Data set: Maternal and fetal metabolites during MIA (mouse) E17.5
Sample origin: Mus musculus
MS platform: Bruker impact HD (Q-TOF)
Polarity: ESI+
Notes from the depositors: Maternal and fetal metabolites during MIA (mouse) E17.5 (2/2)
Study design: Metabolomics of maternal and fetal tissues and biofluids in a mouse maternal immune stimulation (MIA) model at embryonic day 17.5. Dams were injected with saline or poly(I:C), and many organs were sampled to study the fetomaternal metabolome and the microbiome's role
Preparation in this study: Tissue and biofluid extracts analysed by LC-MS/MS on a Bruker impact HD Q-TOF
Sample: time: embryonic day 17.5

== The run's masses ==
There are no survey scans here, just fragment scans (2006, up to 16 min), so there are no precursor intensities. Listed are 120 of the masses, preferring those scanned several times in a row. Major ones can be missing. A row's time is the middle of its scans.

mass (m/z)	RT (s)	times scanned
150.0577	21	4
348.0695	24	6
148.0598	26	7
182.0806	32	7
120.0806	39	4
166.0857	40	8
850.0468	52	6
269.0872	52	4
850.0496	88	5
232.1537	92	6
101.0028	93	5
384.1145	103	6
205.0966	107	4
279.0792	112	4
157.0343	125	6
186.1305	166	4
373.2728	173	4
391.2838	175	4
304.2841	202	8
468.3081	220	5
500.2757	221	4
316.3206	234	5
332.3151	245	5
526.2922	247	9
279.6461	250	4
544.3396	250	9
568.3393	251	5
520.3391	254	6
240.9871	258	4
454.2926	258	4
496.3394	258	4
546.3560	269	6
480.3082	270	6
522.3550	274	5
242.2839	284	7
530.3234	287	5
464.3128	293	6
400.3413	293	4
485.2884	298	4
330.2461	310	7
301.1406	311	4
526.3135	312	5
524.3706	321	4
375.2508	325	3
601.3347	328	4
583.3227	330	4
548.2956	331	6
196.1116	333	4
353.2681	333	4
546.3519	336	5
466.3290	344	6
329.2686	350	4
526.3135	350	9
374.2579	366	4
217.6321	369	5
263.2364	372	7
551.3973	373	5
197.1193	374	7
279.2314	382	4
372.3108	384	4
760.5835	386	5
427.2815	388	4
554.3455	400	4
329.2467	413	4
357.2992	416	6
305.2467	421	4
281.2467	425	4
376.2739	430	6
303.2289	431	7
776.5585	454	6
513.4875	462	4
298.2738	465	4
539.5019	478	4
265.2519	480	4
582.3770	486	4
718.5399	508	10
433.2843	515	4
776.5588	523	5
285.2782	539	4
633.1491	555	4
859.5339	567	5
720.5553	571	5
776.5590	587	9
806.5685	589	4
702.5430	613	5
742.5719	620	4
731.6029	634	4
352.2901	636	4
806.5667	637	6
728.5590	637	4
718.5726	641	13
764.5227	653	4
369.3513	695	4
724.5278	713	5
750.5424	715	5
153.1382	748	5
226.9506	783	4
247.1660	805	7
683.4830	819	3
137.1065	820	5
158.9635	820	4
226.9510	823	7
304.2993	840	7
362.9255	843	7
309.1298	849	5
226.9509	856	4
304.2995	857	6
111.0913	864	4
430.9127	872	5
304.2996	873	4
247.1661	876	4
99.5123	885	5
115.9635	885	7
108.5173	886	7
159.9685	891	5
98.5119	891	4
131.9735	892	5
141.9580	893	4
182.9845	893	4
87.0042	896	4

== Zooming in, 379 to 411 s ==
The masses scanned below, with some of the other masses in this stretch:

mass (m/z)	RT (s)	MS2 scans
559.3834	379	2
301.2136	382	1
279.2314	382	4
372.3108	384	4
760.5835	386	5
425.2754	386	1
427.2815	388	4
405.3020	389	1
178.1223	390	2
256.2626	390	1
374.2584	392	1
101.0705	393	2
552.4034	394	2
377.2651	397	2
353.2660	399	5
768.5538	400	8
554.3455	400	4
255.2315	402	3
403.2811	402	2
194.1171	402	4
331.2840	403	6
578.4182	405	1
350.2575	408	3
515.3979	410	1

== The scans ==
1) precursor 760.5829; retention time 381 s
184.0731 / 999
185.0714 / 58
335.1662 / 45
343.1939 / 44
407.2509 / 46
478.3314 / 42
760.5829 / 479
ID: PC 34:1, C42H82NO8P, [M+H]+; phosphatidylcholine by its class-specific fragments. Sum composition; the individual chains are not resolved.
Peak assignments:
  m/z 760.5829 precursor
  m/z 184.0731 C5H15NO4P+

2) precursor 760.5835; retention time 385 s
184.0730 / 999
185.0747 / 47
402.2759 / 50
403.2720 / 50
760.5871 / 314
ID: Fragments are those of a phosphatidylcholine. Mass fits PC 34:1, C42H82NO8P, as [M+H]+.
Peak assignments:
  m/z 760.5871 precursor
  m/z 184.0730 C5H15NO4P+

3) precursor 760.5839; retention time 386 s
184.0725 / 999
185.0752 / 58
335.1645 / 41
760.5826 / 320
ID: Level 3: PC 34:1 | C42H82NO8P | [M+H]+. Only the total of carbons and double bonds is known.
Peak assignments:
  m/z 760.5826 precursor
  m/z 184.0725 C5H15NO4P+

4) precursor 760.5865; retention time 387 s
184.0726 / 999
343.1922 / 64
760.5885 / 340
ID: phosphatidylcholine; PC 34:1; C42H82NO8P; [M+H]+.
Peak assignments:
  m/z 760.5885 precursor
  m/z 184.0726 C5H15NO4P+

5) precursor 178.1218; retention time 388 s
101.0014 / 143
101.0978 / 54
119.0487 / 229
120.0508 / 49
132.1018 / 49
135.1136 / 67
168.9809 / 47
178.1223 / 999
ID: Tentative composition C11H16NO+.

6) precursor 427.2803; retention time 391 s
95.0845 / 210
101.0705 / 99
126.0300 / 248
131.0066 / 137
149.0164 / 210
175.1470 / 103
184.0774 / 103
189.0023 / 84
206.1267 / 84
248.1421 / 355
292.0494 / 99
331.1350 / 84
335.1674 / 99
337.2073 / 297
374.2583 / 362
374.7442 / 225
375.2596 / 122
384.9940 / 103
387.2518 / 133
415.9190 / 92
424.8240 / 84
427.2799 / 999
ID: Small ions: 101.0705 C4H9N2O+, 95.0845 C7H11+.

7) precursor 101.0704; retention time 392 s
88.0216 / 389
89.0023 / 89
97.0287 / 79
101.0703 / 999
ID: C4H9N2O+; most likely C4H8N2O as [M+H]+. No structure assigned.

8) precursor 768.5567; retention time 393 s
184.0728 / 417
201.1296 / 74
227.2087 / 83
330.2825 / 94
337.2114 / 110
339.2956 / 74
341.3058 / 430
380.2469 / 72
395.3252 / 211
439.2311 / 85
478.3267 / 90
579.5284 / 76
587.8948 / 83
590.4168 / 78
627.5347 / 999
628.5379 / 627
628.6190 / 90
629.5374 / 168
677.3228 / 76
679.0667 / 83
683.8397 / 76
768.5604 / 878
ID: Precursor loses C2H8NO4P to 627.5347.

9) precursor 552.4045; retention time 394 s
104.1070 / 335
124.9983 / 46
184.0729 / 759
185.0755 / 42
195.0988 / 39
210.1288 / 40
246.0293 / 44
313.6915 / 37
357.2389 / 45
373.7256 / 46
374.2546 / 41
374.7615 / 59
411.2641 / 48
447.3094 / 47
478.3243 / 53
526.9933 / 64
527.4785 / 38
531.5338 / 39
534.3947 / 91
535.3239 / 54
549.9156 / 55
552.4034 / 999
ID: Lipid: LPC 20:0 (C28H58NO7P, [M+H]+).
Peak assignments:
  m/z 552.4034 precursor
  m/z 478.3243 C24H49NO6P+
  m/z 357.2389 C16H38O6P+
  m/z 184.0729 C5H15NO4P+
  m/z 124.9983 C2H6O4P+
  m/z 104.1070 C5H14NO+

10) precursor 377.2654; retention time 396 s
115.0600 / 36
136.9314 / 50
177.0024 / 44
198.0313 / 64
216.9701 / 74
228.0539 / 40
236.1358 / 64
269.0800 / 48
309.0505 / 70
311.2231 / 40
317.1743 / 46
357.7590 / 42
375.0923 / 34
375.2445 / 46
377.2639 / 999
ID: Tentative composition C21H38NaO4+. This ion alone may not settle the call.

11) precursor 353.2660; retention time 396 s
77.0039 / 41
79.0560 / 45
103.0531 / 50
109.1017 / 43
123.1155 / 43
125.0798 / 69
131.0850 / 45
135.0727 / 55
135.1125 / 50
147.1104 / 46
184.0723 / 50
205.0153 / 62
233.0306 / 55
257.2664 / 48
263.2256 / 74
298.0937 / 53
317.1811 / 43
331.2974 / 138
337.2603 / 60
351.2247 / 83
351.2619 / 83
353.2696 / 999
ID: Small ions: 131.0850 C10H11+, 109.1017 C8H13+, 103.0531 C8H7+.

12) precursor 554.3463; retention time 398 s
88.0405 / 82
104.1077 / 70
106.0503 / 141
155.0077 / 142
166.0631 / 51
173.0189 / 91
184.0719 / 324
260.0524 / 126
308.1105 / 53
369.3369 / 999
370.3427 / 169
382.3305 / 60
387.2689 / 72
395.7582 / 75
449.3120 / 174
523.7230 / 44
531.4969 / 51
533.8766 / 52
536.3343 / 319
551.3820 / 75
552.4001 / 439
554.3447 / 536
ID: Probably LPS 20:0, C26H52NO9P, as [M+H]+. Confidence 0.87.
Peak assignments:
  m/z 554.3447 precursor
  m/z 536.3343 C26H51NO8P+
  m/z 449.3120 C26H43NO5+•
  m/z 382.3305 C23H44NO3+
  m/z 369.3369 C23H45O3+
  m/z 308.1105 C8H23NO9P+
  m/z 260.0524 C6H15NO8P+
  m/z 184.0719 C5H15NO4P+
  m/z 166.0631 C5H13NO3P+
  m/z 106.0503 C3H8NO3+

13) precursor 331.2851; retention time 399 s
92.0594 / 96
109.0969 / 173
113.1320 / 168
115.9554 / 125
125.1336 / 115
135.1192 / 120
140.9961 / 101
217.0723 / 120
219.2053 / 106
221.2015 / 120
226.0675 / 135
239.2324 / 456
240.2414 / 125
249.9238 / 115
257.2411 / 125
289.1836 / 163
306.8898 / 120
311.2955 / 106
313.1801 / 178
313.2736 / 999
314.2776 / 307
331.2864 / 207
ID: C19H39O4+; most likely C19H38O4 as [M+H]+. No structure assigned. Some main peaks are unassigned, so the spectrum may be mixed.

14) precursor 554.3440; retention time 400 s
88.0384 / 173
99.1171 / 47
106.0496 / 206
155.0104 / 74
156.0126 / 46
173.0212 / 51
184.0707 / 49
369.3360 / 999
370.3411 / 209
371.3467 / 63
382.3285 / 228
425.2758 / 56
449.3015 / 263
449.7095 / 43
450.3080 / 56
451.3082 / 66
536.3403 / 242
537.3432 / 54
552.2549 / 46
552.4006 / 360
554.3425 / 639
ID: Probably LPS 20:0, C26H52NO9P, as [M+H]+. Confidence 0.89.
Peak assignments:
  m/z 554.3425 precursor
  m/z 449.3015 C23H46O6P+
  m/z 382.3285 C23H44NO3+
  m/z 369.3360 C23H45O3+
  m/z 173.0212 C3H10O6P+
  m/z 155.0104 C3H8O5P+
  m/z 106.0496 C3H8NO3+
  m/z 99.1171 C7H15+
  m/z 88.0384 C3H6NO2+

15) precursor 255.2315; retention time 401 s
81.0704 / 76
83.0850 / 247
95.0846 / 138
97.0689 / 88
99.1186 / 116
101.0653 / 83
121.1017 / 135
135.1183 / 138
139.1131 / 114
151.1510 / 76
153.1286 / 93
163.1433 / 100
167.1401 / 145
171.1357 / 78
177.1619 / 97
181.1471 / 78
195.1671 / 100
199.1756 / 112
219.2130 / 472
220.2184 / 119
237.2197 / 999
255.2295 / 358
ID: The ion is C16H31O2+. Confidence 1.00. Likely class: Lactones.
Peak assignments:
  m/z 255.2295 precursor
  m/z 237.2197 C16H29O+
  m/z 121.1017 C9H13+
  m/z 95.0846 C7H11+
  m/z 83.0850 C6H11+
  m/z 81.0704 C6H9+
Candidates for C16H30O2 [M+H]+, with the chance of each:
  0.22 5-hexadecanolide, CCCCCCCCCCCC1CCCC(=O)O1
  0.78 not listed

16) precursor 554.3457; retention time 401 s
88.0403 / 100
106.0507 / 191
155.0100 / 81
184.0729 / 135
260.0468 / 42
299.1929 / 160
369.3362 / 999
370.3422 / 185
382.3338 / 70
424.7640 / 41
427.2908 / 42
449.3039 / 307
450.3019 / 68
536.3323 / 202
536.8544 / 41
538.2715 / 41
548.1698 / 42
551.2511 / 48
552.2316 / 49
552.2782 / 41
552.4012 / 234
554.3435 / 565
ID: Probably LPS 20:0, C26H52NO9P, as [M+H]+. Confidence 0.88.
Peak assignments:
  m/z 554.3435 precursor
  m/z 536.3323 C26H51NO8P+
  m/z 369.3362 C23H45O3+
  m/z 184.0729 C5H15NO4P+
  m/z 155.0100 C3H8O5P+

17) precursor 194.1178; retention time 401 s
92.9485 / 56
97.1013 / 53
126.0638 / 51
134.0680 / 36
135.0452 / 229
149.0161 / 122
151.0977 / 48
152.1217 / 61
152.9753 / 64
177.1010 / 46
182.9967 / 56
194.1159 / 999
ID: Tentative composition C11H16NO2+. This scan alone may not settle the call.

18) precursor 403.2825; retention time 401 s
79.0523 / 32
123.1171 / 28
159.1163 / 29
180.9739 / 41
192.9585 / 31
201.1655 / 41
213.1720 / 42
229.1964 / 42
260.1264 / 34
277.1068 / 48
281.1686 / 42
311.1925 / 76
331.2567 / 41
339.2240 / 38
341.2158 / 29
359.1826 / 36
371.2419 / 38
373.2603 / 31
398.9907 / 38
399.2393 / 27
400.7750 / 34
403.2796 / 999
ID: Small ions: 159.1163 C12H15+, 123.1171 C9H15+.

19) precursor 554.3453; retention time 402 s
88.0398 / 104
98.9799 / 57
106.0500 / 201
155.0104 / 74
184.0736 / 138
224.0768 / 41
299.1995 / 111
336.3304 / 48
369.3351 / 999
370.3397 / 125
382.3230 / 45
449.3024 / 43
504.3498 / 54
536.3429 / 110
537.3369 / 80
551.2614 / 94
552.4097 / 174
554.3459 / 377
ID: A weak lead: LPS 20:0, C26H52NO9P, [M+H]+. Confidence 0.67.
Peak assignments:
  m/z 554.3459 precursor
  m/z 449.3024 C23H46O6P+
  m/z 369.3351 C23H45O3+
  m/z 299.1995 C20H27O2+
  m/z 184.0736 C5H15NO4P+
  m/z 155.0104 C3H8O5P+
  m/z 106.0500 C3H8NO3+
  m/z 88.0398 C3H6NO2+

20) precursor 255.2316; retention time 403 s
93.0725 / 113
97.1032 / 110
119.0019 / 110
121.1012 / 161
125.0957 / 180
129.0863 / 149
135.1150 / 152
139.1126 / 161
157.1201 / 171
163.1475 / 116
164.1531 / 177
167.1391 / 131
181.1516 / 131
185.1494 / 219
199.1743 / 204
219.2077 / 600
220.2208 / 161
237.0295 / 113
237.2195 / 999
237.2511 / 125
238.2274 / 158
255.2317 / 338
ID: The ion is C16H31O2+.

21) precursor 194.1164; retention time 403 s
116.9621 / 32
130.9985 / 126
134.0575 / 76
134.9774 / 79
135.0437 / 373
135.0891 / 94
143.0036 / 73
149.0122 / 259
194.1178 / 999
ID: Tentative composition C11H16NO2+.

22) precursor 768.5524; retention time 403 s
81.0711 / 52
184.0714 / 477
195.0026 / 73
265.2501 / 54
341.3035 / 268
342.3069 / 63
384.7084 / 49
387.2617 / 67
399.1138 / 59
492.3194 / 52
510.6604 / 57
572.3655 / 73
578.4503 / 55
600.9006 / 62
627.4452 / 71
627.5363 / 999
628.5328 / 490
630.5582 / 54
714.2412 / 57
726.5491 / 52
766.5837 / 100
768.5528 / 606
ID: The ion is C43H79NO8P+. Confidence 1.00. Likely class: Glycerophospholipids.
Peak assignments:
  m/z 768.5528 precursor
  m/z 578.4503 C31H65NO6P+
  m/z 572.3655 C30H55NO7P+
  m/z 341.3035 C21H41O3+
  m/z 265.2501 C18H33O+

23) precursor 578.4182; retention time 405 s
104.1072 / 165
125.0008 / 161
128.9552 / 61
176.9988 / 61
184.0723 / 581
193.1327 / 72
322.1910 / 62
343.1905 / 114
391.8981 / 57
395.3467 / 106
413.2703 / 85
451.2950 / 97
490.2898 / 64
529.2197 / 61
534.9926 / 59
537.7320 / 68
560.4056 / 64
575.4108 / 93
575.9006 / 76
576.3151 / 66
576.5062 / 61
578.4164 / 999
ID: [M+H]+ of LPC 22:1, C30H60NO7P (rule-based lipid annotation). The chain is known only by its carbons and double bonds.
Peak assignments:
  m/z 578.4164 precursor
  m/z 560.4056 C30H59NO6P+
  m/z 184.0723 C5H15NO4P+
  m/z 104.1072 C5H14NO+

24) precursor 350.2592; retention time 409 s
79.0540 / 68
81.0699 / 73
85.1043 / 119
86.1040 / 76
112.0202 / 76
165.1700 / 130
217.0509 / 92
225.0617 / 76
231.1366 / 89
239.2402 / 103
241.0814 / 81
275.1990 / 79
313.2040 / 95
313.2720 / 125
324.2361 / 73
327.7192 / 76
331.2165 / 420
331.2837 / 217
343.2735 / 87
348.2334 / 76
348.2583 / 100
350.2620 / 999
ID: Small ions: 81.0699 C6H9+, 79.0540 C6H7+.

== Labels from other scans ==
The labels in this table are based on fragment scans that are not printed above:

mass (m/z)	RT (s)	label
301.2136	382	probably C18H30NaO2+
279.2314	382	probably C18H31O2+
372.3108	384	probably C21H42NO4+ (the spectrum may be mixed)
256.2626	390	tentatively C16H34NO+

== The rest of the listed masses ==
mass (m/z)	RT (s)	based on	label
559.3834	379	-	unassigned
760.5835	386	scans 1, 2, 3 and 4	PC 34:1, C42H82NO8P [M+H]+
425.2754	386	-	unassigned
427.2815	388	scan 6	unassigned
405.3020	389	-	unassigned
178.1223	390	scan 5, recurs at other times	tentatively C11H16NO+ (perhaps background, or a peak's tail)
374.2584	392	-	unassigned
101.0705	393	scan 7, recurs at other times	probably C4H8N2O [M+H]+ (perhaps background, or a peak's tail)
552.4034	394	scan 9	LPC 20:0, C28H58NO7P [M+H]+
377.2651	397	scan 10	tentatively C21H38NaO4+
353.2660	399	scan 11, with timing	probably [M+Na]+ of the molecule that gives 331.2840 (C19H38O4)
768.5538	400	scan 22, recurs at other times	C43H79NO8P+ (perhaps background, or a peak's tail)
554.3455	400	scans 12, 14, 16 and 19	likely LPS 20:0, C26H52NO9P [M+H]+
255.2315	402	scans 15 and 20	C16H31O2+
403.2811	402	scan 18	unassigned
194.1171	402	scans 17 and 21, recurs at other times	tentatively C11H16NO2+ (perhaps background, or a peak's tail)
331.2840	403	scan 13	probably C19H38O4 [M+H]+ (the spectrum may be mixed)
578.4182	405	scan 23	LPC 22:1, C30H60NO7P [M+H]+
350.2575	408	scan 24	unassigned
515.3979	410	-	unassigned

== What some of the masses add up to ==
- At 403 s, 2 masses probably come from one molecule, C19H38O4: 331.2840 [M+H]+ and 353.2660 [M+Na]+.